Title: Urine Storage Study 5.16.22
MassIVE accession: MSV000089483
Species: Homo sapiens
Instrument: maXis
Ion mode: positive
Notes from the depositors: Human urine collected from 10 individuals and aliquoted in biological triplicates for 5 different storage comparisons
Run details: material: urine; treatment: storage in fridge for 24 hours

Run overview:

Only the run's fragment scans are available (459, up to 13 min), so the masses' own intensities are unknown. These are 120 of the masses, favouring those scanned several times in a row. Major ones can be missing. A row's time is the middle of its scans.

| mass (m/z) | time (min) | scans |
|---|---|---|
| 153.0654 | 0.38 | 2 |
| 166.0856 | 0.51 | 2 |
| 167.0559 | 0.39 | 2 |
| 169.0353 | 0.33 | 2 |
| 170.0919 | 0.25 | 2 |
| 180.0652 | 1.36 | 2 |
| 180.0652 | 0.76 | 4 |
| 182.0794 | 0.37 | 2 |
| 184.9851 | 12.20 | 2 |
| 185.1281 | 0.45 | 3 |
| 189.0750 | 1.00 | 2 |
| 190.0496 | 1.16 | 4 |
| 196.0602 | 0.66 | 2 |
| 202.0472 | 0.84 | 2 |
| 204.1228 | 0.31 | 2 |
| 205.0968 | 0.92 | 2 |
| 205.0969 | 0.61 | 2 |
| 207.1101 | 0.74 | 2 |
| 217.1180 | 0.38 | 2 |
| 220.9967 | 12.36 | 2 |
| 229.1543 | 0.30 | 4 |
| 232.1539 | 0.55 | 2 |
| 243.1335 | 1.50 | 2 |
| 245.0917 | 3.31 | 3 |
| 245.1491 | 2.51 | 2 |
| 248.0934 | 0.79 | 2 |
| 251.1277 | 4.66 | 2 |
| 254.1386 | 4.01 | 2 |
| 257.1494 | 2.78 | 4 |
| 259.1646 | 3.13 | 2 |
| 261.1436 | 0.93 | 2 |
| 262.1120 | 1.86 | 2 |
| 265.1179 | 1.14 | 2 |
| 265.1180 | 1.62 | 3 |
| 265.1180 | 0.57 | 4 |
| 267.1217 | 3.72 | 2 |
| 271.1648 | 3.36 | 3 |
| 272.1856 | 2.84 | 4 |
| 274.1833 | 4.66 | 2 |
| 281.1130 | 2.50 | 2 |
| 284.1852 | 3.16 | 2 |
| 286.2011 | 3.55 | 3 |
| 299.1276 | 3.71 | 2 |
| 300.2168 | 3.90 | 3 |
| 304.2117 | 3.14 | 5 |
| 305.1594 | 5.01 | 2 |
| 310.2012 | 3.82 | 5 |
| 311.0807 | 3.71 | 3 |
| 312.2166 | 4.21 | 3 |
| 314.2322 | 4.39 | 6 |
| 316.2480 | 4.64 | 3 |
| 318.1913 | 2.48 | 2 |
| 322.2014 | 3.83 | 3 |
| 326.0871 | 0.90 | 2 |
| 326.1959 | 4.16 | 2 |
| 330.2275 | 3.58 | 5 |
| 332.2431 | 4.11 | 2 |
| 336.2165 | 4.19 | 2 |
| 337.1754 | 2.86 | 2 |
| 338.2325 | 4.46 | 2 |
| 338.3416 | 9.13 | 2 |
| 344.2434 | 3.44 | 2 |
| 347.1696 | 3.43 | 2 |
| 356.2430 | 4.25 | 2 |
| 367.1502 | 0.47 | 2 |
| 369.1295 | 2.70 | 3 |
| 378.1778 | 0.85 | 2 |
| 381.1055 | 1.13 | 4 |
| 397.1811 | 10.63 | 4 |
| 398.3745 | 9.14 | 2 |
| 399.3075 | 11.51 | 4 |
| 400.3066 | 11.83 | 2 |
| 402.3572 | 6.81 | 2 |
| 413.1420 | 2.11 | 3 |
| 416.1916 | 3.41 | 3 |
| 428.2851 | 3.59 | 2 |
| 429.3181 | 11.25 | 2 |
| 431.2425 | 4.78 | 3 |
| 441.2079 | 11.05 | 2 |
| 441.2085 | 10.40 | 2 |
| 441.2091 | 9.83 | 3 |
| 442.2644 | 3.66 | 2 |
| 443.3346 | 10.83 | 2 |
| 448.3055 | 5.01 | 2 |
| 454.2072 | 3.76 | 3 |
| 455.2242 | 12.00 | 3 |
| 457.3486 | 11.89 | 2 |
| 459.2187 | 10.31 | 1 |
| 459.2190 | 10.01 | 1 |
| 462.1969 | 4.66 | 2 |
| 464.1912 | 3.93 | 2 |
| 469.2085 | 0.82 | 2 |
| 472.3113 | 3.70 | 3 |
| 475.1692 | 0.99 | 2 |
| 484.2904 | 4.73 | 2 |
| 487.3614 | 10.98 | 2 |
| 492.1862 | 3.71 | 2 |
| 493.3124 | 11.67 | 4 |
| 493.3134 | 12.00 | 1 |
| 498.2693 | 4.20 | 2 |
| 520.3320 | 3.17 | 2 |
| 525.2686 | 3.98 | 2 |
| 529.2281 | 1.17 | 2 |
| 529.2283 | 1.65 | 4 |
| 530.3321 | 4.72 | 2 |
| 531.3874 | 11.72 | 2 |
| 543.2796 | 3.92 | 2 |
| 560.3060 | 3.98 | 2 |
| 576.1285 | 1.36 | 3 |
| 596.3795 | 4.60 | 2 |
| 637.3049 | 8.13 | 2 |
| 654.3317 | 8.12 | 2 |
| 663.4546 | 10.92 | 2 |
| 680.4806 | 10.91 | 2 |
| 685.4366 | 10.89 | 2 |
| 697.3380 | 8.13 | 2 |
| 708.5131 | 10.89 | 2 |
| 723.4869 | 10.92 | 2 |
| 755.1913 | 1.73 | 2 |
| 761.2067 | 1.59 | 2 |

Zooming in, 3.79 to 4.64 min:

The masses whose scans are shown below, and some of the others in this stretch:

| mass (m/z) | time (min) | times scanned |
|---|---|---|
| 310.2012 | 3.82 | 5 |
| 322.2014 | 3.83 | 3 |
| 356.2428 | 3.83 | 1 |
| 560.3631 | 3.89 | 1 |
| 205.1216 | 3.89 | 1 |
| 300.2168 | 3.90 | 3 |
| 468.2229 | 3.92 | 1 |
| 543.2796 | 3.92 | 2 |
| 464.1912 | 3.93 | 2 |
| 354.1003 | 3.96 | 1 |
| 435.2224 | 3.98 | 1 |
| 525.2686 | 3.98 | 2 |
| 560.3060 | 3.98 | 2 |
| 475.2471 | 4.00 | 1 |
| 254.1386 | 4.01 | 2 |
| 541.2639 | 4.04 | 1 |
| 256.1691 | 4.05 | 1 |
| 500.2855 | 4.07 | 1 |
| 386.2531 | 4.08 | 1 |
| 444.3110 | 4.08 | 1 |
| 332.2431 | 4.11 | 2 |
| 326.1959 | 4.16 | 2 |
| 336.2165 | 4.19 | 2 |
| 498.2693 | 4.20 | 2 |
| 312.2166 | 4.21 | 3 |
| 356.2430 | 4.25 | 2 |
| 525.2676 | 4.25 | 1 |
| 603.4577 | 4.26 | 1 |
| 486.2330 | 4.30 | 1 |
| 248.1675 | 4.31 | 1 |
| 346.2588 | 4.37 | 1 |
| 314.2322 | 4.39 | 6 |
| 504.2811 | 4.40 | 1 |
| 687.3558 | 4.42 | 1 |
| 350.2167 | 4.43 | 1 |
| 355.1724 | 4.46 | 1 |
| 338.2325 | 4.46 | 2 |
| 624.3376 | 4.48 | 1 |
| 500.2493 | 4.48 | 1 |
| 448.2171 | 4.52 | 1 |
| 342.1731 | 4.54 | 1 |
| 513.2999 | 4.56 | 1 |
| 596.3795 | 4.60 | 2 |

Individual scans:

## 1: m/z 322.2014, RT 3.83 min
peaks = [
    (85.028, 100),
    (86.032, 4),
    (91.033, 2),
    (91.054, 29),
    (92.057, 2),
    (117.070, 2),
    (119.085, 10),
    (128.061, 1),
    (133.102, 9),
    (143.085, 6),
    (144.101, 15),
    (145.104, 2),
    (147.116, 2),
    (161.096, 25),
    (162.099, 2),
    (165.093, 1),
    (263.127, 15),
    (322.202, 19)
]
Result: Likely formula C18H27NO4 ([M+H]+, ion C18H28NO4+).
Fragment ions: 322.202 = C18H28NO4+ (precursor); 263.127 = C15H19O4+ (C3H9N lost); 161.096 = C11H13O+; 144.101 = C7H14NO2+; 143.085 = C11H11+; 119.085 = C9H11+; 91.054 = C7H7+; 85.028 = C4H5O2+

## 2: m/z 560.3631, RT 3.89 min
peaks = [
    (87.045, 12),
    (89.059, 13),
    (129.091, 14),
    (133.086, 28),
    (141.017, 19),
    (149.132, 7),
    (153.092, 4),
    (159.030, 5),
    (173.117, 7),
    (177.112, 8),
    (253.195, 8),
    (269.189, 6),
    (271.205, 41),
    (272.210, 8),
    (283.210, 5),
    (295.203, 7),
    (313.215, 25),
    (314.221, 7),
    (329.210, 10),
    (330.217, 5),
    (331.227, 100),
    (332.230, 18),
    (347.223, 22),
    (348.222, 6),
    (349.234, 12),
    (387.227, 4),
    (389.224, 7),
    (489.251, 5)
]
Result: The ion is C25H54NO12+. This scan alone may not settle the call.

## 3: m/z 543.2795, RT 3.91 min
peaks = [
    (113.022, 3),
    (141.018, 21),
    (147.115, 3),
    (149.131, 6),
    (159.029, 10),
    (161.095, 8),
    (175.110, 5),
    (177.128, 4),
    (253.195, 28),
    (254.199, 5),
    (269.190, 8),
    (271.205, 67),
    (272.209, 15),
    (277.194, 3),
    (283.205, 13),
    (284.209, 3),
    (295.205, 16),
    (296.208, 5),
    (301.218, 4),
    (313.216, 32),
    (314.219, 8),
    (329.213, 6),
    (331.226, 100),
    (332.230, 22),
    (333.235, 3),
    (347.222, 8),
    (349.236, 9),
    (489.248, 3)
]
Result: Likely formula C27H42O11 ([M+H]+, ion C27H43O11+).
Fragment ions: 349.236 = C21H33O4+; 347.222 = C21H31O4+; 331.226 = C21H31O3+; 313.216 = C21H29O2+; 295.205 = C21H27O+; 283.205 = C20H27O+; 271.205 = C19H27O+; 253.195 = C19H25+; 175.110 = C12H15O+; 161.095 = C11H13O+; 159.029 = C6H7O5+; 149.131 = C11H17+; 141.018 = C6H5O4+
Candidates for C27H42O11 [M+H]+, with the chance of each: CC12CCC(OC3OC(C(=O)O)C(O)C(O)C3O)CC1CCC1C2C(=O)CC2(C)C1CCC2(O)C(O)CO: 23%; Cortolone-3-glucuronide, CC12CC(OC3OC(C(=O)O)C(O)C(O)C3O)CCC1CCC1C2C(=O)CC2(C)C1CCC2(O)C(O)CO: 13%; CC12CCC(O)CC1CCC1C2C(O)CC2(C)C1CCC2(O)C(=O)COC1OC(C(=O)O)C(O)C(O)C1O: 5%; other: 59%

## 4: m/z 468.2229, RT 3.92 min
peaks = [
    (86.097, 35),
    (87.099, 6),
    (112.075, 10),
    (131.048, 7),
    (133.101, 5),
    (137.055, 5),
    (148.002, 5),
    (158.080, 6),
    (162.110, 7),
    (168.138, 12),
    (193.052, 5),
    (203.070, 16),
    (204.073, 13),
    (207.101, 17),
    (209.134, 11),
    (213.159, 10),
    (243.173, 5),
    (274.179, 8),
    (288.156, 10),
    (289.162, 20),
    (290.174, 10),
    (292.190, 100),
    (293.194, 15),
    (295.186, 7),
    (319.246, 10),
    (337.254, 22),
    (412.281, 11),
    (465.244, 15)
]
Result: Likely formula C23H33NO9 ([M+H]+, ion C23H34NO9+).
Fragment ions: 292.190 = C17H26NO3+; 290.174 = C17H24NO3+; 289.162 = C14H25O6+; 274.179 = C17H24NO2+; 243.173 = C17H23O+; 207.101 = C12H15O3+; 203.070 = C12H11O3+; 168.138 = C10H18NO+; 158.080 = C7H12NO3+; 133.101 = C10H13+; 131.048 = C9H7O+; 112.075 = C6H10NO+
Candidates for C23H33NO9 [M+H]+, with the chance of each: COc1cc(CCCCC(=O)N2CCCCC2)ccc1OC1OC(C(=O)O)C(O)C(O)C1O (in silico): 21%; other: 79%

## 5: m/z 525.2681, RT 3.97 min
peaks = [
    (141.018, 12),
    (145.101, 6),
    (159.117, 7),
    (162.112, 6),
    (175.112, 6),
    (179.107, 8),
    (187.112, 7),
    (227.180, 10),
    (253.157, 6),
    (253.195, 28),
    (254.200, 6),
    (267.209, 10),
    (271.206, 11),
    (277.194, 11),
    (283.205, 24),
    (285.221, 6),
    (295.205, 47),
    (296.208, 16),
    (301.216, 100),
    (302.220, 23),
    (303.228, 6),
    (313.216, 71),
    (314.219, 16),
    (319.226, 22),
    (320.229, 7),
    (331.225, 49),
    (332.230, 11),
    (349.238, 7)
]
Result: Likely formula C27H40O10 ([M+H]+, ion C27H41O10+).
Fragment ions: 331.225 = C21H31O3+; 319.226 = C20H31O3+; 313.216 = C21H29O2+; 301.216 = C20H29O2+; 295.205 = C21H27O+; 285.221 = C20H29O+; 283.205 = C20H27O+; 277.194 = C21H25+; 267.209 = C20H27+; 253.195 = C19H25+; 253.157 = C18H21O+; 227.180 = C17H23+; 159.117 = C12H15+; 145.101 = C11H13+; 141.018 = C6H5O4+
Candidates for C27H40O10 [M+H]+, with the chance of each: CC12CC(=O)C3C(CCC4CC(O)CCC43C)C1CCC2C(=O)COC1OC(C(=O)O)C(O)C(O)C1O: 8%; CC12CC(=O)C3C(CCC4CC(OC5OC(C(=O)O)C(O)C(O)C5O)CCC43C)C1CCC2C(=O)CO: 7%; CC12CCC(=O)CC1CCC1C2CCC2(C)C1CCC2(O)C(=O)COC1OC(C(=O)O)C(O)C(O)C1O (in silico): 3%; other: 82%

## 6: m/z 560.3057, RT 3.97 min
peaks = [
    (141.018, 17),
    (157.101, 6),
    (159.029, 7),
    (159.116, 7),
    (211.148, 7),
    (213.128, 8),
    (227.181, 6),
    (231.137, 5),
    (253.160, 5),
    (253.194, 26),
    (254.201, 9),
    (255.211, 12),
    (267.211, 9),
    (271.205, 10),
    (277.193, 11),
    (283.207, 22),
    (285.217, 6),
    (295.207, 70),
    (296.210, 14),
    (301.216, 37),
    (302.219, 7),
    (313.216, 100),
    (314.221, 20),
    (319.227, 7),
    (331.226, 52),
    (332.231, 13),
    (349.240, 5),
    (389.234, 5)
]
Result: Appears at about the same time as scan 3, and the two masses fit one molecule, C27H42O11, as [M+H]+ there and [M+NH4]+ here. That would make the ion C27H46NO11+.

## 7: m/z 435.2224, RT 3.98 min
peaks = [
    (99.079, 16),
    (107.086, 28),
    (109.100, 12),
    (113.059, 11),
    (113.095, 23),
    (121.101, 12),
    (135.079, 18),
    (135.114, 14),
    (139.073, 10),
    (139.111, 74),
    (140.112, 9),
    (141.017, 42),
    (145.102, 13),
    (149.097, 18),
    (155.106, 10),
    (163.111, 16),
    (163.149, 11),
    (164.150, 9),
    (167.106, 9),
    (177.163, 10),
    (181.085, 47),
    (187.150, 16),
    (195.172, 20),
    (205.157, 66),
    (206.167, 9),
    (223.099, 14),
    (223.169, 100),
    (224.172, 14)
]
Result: Likely formula C20H34O10 ([M+H]+, ion C20H35O10+).
Fragment ions: 223.169 = C14H23O2+; 205.157 = C14H21O+; 181.085 = C10H13O3+; 177.163 = C13H21+; 167.106 = C10H15O2+; 163.111 = C11H15O+; 155.106 = C9H15O2+; 141.017 = C6H5O4+; 139.111 = C9H15O+; 135.079 = C9H11O+; 121.101 = C9H13+; 113.095 = C7H13O+; 113.059 = C6H9O2+; 109.100 = C8H13+; 99.079 = C6H11O+

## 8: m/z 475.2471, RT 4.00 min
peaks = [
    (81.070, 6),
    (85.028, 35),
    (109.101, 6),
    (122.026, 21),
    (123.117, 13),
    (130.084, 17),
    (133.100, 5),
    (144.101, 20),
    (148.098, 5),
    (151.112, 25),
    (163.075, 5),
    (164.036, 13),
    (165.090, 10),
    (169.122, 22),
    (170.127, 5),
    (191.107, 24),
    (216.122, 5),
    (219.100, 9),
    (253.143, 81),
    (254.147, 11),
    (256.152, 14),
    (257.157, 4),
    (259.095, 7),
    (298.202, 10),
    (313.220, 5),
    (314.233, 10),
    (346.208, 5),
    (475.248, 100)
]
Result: Likely formula C22H38N2O7S ([M+H]+, ion C22H39N2O7S+).
Fragment ions: 475.248 = C22H39N2O7S+ (precursor); 314.233 = C20H30N2O+•; 313.220 = C18H33O2S+; 298.202 = C19H26N2O+•; 256.152 = C13H22NO4+; 253.143 = C14H21O4+; 219.100 = C13H15O3+; 216.122 = C10H18NO4+; 191.107 = C12H15O2+; 169.122 = C10H17O2+; 165.090 = C10H13O2+; 163.075 = C10H11O2+; 151.112 = C10H15O+; 144.101 = C7H14NO2+; 133.100 = C10H13+; 123.117 = C9H15+; 122.026 = C3H8NO2S+; 109.101 = C8H13+; 85.028 = C4H5O2+; 81.070 = C6H9+
Candidates for C22H38N2O7S [M+H]+, with the chance of each: CCCCCC=CC(CC(=O)OC(CC(=O)[O-])C[N+](C)(C)C)SCC(NC(C)=O)C(=O)O (in silico): 17%; other: 83%

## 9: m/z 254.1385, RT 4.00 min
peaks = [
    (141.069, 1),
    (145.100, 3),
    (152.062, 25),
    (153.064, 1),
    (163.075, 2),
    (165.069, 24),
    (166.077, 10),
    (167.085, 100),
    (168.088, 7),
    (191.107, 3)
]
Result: The ion is C13H20NO4+.

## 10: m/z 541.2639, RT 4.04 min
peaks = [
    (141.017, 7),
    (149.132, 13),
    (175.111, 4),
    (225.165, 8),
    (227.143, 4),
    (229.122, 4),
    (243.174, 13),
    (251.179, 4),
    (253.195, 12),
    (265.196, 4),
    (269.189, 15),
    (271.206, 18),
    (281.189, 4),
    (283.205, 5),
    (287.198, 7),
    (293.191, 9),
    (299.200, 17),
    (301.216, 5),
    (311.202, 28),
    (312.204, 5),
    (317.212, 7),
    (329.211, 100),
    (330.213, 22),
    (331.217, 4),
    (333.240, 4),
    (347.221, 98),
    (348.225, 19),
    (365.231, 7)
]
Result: [M+H]+ of C27H40O11; a weak lead is CC12CCC(OC3OC(C(=O)O)C(O)C(O)C3O)CC1CCC1C2C(=O)CC2(C)C1CCC2(O)C(=O)CO or something close to it.
Fragment ions: 365.231 = C21H33O5+; 347.221 = C21H31O4+; 333.240 = C21H33O3+; 329.211 = C21H29O3+; 301.216 = C20H29O2+; 299.200 = C20H27O2+; 287.198 = C19H27O2+; 283.205 = C20H27O+; 281.189 = C20H25O+; 271.206 = C19H27O+; 269.189 = C19H25O+; 253.195 = C19H25+; 243.174 = C17H23O+; 175.111 = C12H15O+; 149.132 = C11H17+; 141.017 = C6H5O4+
Candidates for C27H40O11 [M+H]+, with the chance of each: CC12CCC(OC3OC(C(=O)O)C(O)C(O)C3O)CC1CCC1C2C(=O)CC2(C)C1CCC2(O)C(=O)CO: 33%; CC12CCC(O)CC1CCC1C2C(=O)CC2(C)C1CCC2(O)C(=O)COC1OC(C(=O)O)C(O)C(O)C1O: 23%; other: 44%

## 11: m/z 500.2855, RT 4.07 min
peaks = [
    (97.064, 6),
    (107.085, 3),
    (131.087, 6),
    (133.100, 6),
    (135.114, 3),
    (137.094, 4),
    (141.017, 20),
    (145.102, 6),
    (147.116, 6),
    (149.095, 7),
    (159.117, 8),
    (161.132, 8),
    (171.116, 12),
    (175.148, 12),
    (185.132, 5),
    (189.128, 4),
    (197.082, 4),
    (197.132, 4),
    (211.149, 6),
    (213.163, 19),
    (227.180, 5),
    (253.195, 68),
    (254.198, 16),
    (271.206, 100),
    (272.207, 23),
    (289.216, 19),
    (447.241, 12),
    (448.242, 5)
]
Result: [M+NH4]+ of C25H38O9; a weak lead is 11-beta-hydroxyandrosterone-3-glucuronide, CC12CC(O)C3C(CCC4CC(OC5OC(C(=O)O)C(O)C(O)C5O)CCC43C)C1CCC2=O or something close to it. Likely class: Steroids and steroid derivatives.
Fragment ions: 289.216 = C19H29O2+; 271.206 = C19H27O+; 253.195 = C19H25+; 227.180 = C17H23+; 213.163 = C16H21+; 197.132 = C15H17+; 185.132 = C14H17+; 175.148 = C13H19+; 171.116 = C13H15+; 161.132 = C12H17+; 159.117 = C12H15+; 149.095 = C10H13O+; 147.116 = C11H15+; 141.017 = C6H5O4+; 133.100 = C10H13+; 97.064 = C6H9O+
Candidates for C25H38O9 [M+NH4]+, with the chance of each: 11-beta-hydroxyandrosterone-3-glucuronide, CC12CC(O)C3C(CCC4CC(OC5OC(C(=O)O)C(O)C(O)C5O)CCC43C)C1CCC2=O: 41%; CC12CCC3C(CCC4CC(OC5OC(C(=O)O)C(O)C(O)C5O)CC(O)C43C)C1CCC2=O: 7%; other: 52%

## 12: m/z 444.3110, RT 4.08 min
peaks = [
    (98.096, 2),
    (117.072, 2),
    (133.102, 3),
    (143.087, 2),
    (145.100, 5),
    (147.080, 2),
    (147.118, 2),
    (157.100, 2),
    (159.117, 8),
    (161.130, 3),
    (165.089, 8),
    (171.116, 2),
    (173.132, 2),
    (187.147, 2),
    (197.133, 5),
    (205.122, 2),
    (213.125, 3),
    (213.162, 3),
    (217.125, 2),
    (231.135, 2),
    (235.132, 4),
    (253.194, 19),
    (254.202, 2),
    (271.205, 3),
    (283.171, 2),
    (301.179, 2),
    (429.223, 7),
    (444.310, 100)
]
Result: Ion formula probably C27H42NO4+.
Fragment ions: 444.310 = C27H42NO4+ (precursor); 301.179 = C19H25O3+; 271.205 = C19H27O+; 254.202 = C19H26+•; 253.194 = C19H25+; 235.132 = C14H19O3+; 213.162 = C16H21+; 213.125 = C15H17O+; 205.122 = C13H17O2+; 187.147 = C14H19+; 173.132 = C13H17+; 171.116 = C13H15+; 165.089 = C10H13O2+; 159.117 = C12H15+; 157.100 = C12H13+; 147.080 = C10H11O+; 145.100 = C11H13+; 98.096 = C6H12N+
Candidates, with the chance of each: CC(=O)OC1CCC2(C)C(=CCC3C2CCC2(C)C3CC(N3CCCC3)C2OC(C)=O)C1 as [M+H]+: 22%; COC(=O)C=CC(C)C1=CCC2C3CC=C4CC(OC(C)=O)CCC4(C)C3CCC12C as [M+NH4]+: 4%; other: 74%

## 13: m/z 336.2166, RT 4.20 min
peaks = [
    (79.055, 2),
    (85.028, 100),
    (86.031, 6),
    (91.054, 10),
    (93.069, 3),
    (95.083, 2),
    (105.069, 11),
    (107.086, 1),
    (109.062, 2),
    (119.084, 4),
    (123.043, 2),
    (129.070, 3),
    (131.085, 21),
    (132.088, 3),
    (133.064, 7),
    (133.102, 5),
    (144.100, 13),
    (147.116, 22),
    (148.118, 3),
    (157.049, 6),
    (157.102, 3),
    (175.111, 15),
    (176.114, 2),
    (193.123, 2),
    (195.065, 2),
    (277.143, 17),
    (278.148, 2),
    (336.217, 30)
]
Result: Likely formula C19H29NO4 ([M+H]+, ion C19H30NO4+).
Fragment ions: 336.217 = C19H30NO4+ (precursor); 277.143 = C16H21O4+ (C3H9N lost); 175.111 = C12H15O+; 157.049 = C7H9O4+; 147.116 = C11H15+; 144.100 = C7H14NO2+; 133.064 = C9H9O+; 131.085 = C10H11+; 105.069 = C8H9+; 91.054 = C7H7+; 85.028 = C4H5O2+

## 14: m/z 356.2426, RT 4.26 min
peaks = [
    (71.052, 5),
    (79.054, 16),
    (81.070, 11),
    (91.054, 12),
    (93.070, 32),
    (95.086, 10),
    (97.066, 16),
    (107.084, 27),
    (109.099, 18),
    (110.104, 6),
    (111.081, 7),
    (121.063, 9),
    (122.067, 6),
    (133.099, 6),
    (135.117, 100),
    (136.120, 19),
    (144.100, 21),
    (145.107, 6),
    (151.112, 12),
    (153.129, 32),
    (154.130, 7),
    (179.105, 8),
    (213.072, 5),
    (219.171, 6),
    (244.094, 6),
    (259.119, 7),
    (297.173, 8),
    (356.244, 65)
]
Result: Fragments with one fitting formula: 145.107 C5H13N4O+, 135.117 C10H15+, 111.081 C7H11O+, 107.084 C8H11+, 95.086 C7H11+, 93.070 C7H9+, 91.054 C7H7+, 81.070 C6H9+, 79.054 C6H7+.

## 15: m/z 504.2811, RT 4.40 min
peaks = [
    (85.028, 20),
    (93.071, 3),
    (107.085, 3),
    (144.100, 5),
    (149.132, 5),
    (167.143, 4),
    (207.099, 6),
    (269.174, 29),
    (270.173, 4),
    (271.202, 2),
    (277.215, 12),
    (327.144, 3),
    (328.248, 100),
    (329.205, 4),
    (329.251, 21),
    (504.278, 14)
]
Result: Losses from the precursor: C6H8O6 to 328.248. Fragments with one fitting formula: 85.028 C4H5O2+.

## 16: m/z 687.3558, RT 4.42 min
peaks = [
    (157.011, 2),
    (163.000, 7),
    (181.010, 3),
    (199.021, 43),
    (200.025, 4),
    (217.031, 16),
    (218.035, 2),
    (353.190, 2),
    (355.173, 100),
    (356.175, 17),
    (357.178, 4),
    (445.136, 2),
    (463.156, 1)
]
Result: Ion formula probably C32H56NaO14+.
Fragment ions: 217.031 = C6H10NaO7+; 199.021 = C6H8NaO6+; 163.000 = C6H4NaO4+

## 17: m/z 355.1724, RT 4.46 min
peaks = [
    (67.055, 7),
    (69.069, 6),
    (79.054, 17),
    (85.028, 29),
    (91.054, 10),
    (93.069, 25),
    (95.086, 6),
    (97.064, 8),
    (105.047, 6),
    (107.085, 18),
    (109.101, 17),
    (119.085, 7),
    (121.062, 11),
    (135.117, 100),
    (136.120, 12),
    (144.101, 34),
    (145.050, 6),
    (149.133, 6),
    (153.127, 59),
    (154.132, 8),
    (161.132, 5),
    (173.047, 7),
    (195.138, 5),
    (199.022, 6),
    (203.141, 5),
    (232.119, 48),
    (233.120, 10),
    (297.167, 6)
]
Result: Ion formula probably C16H28NaO7+.
Fragment ions: 203.141 = C14H19O+; 161.132 = C12H17+; 153.127 = C10H17O+; 149.133 = C11H17+; 135.117 = C10H15+; 121.062 = C6H10NaO+; 119.085 = C9H11+; 109.101 = C8H13+; 107.085 = C8H11+; 97.064 = C6H9O+; 95.086 = C7H11+; 93.069 = C7H9+; 91.054 = C7H7+; 85.028 = C4H5O2+; 79.054 = C6H7+; 69.069 = C5H9+; 67.055 = C5H7+
Candidates for C16H28O7 [M+Na]+, with the chance of each: CC1CCC(C(C)C)C(OC2OC(C(=O)O)C(O)C(O)C2O)C1: 35%; other: 65%

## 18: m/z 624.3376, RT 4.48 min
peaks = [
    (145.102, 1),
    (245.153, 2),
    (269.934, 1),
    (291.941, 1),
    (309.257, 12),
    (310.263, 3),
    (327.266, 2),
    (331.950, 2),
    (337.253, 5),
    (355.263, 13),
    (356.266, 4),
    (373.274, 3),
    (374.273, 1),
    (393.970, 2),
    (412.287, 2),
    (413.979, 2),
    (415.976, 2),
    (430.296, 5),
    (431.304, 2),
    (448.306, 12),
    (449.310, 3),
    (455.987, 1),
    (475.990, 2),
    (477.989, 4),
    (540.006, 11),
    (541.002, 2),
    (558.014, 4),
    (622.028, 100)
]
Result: Ion formula probably C32H50NO11+. This scan alone may not settle the call. Some main peaks are unassigned, so the spectrum may be mixed.

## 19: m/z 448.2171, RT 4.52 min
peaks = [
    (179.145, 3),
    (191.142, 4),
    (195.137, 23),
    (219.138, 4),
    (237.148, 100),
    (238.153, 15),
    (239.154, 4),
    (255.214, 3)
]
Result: Likely formula C20H30O10 ([M+NH4]+, ion C20H34NO10+).
Fragment ions: 237.148 = C14H21O3+; 195.137 = C12H19O2+

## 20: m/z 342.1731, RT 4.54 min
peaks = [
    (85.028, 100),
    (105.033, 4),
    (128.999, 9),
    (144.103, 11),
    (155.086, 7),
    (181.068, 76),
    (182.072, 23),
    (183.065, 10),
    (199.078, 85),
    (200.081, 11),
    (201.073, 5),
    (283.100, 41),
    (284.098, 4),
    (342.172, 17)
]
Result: Losses from the precursor: C3H9N to 283.100. Ranked ion formulas (unconfirmed): C17H28NO4S+ 0.85. If right, neutral C17H27NO4S, [M+H]+. If C17H28NO4S+: fragment formulas: 283.100 C14H19O4S+, 199.078 C10H15O2S+, 183.065 C9H11O4+, 181.068 C10H13OS+, 105.033 C7H5O+, 85.028 C4H5O2+.

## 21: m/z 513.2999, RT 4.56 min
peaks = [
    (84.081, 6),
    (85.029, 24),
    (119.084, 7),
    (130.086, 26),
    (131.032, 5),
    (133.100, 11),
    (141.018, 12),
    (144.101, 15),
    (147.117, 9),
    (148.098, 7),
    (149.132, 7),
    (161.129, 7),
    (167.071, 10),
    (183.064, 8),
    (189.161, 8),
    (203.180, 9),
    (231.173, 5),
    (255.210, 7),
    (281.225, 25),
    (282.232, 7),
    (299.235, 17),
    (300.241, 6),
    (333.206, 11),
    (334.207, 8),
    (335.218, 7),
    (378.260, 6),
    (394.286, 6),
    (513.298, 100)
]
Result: Fragments with one fitting formula: 149.132 C11H17+, 133.100 C10H13+, 130.086 C6H12NO2+, 119.084 C9H11+, 85.029 C4H5O2+, 84.081 C5H10N+. Often a marker: 84.081 (lysine or pipecolate immonium); isomers are possible.

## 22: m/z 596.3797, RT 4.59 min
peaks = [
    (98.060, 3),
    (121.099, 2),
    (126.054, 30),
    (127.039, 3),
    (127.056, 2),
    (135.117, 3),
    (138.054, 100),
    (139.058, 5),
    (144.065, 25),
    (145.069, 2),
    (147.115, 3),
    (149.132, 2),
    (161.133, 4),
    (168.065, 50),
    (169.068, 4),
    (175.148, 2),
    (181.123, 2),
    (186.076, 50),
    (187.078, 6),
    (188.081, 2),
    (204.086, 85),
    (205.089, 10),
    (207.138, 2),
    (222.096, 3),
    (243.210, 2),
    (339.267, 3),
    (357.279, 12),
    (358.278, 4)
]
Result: [M+H]+ of C32H53NO9; a weak lead is CC(=O)NC1C(OC2CC3C4CCC(C(C)CCC(=O)O)C4(C)CCC3C3(C)CCC(O)CC23)OC(CO)C(O)C1O or something close to it.
Fragment ions: 357.279 = C24H37O2+; 204.086 = C8H14NO5+; 186.076 = C8H12NO4+; 168.065 = C8H10NO3+; 144.065 = C6H10NO3+; 138.054 = C7H8NO2+; 126.054 = C6H8NO2+
Candidates for C32H53NO9 [M+H]+, with the chance of each: CC(=O)NC1C(OC2CC3C4CCC(C(C)CCC(=O)O)C4(C)CCC3C3(C)CCC(O)CC23)OC(CO)C(O)C1O: 11%; CC(=O)NC1C(OC2CCC3(C)C(C2)CC(O)C2C3CCC3(C)C(C(C)CCC(=O)O)CCC23)OC(CO)C(O)C1O: 8%; CC(=O)NC1C(OC2CC3CC(O)CCC3(C)C3CCC4(C)C(C(C)CCC(=O)O)CCC4C23)OC(CO)C(O)C1O: 5%; CC(=O)NC1C(OC2CCC3(C)C(CCC4C3CC(O)C3(C)C(C(C)CCC(=O)O)CCC43)C2)OC(CO)C(O)C1O: 5%; CC(=O)NC1C(OC2CCC3(C)C(C2)C(O)CC2C4CCC(C(C)CCC(=O)O)C4(C)CCC23)OC(CO)C(O)C1O: 4%; other: 67%

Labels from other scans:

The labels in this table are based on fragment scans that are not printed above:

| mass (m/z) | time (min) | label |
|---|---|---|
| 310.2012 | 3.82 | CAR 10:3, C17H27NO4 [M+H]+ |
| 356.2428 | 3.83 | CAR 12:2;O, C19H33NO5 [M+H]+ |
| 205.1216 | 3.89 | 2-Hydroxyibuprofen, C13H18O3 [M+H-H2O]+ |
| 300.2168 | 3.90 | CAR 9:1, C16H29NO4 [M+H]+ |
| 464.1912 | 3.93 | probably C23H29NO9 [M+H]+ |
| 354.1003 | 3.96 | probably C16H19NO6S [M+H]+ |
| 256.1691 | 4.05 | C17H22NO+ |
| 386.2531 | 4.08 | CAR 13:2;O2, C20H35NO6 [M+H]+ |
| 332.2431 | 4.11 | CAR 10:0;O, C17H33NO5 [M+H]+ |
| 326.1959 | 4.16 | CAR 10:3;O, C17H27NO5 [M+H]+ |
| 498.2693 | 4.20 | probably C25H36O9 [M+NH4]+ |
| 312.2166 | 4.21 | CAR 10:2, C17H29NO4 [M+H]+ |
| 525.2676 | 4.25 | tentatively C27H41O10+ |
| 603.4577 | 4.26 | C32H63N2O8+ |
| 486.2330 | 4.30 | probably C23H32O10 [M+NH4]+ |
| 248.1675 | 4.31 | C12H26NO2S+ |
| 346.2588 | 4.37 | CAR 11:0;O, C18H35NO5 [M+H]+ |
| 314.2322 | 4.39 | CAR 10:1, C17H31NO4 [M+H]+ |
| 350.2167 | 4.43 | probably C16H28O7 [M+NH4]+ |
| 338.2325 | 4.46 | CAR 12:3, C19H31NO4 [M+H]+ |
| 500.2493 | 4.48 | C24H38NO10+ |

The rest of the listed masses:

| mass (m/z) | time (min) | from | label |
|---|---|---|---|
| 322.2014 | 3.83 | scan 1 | probably C18H27NO4 [M+H]+ |
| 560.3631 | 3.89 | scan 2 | probably C25H54NO12+ |
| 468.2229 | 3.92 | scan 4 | probably C23H33NO9 [M+H]+ |
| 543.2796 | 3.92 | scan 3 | probably C27H42O11 [M+H]+ |
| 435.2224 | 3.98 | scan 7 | probably C20H34O10 [M+H]+ |
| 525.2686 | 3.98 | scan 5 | probably C27H40O10 [M+H]+ |
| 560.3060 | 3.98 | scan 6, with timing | probably [M+NH4]+ of the molecule that gives 543.2796 (C27H42O11) |
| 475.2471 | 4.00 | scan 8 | probably C22H38N2O7S [M+H]+ |
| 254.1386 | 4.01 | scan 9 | probably C13H20NO4+ |
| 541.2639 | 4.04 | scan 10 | tentatively CC12CCC(OC3OC(C(=O)O)C(O)C(O)C3O)CC1CCC1C2C(=O)CC2(C)C1CCC2(O)C(=O)CO or an isomer, C27H40O11 [M+H]+ |
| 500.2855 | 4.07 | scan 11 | tentatively 11-beta-hydroxyandrosterone-3-glucuronide or an isomer, C25H38O9 [M+NH4]+ |
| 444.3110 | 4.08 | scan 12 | tentatively C27H42NO4+ |
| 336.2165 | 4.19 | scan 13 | probably C19H29NO4 [M+H]+ |
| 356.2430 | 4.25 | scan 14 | no label |
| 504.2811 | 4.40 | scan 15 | no label |
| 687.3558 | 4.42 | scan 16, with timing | probably [2M+Na]+ of the molecule that gives 350.2167 (C16H28O7) |
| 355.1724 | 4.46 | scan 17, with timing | probably [M+Na]+ of the molecule that gives 350.2167 (C16H28O7) |
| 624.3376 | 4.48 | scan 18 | tentatively C32H50NO11+ (the spectrum may be mixed) |
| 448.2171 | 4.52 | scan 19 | probably C20H30O10 [M+NH4]+ |
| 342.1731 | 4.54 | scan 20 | no label |
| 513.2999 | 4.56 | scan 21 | no label |
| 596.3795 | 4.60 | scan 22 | tentatively CC(=O)NC1C(OC2CC3C4CCC(C(C)CCC(=O)O)C4(C)CCC3C3(C)CCC(O)CC23)OC(CO)C(O)C1O or an isomer, C32H53NO9 [M+H]+ |

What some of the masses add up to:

- At 3.92 min, 2 masses probably come from one molecule, C27H42O11: 543.2796 [M+H]+ and 560.3060 [M+NH4]+.
- At 4.43 min, 3 masses probably come from one molecule, C16H28O7: 350.2167 [M+NH4]+, 355.1724 [M+Na]+ and 687.3558 [2M+Na]+.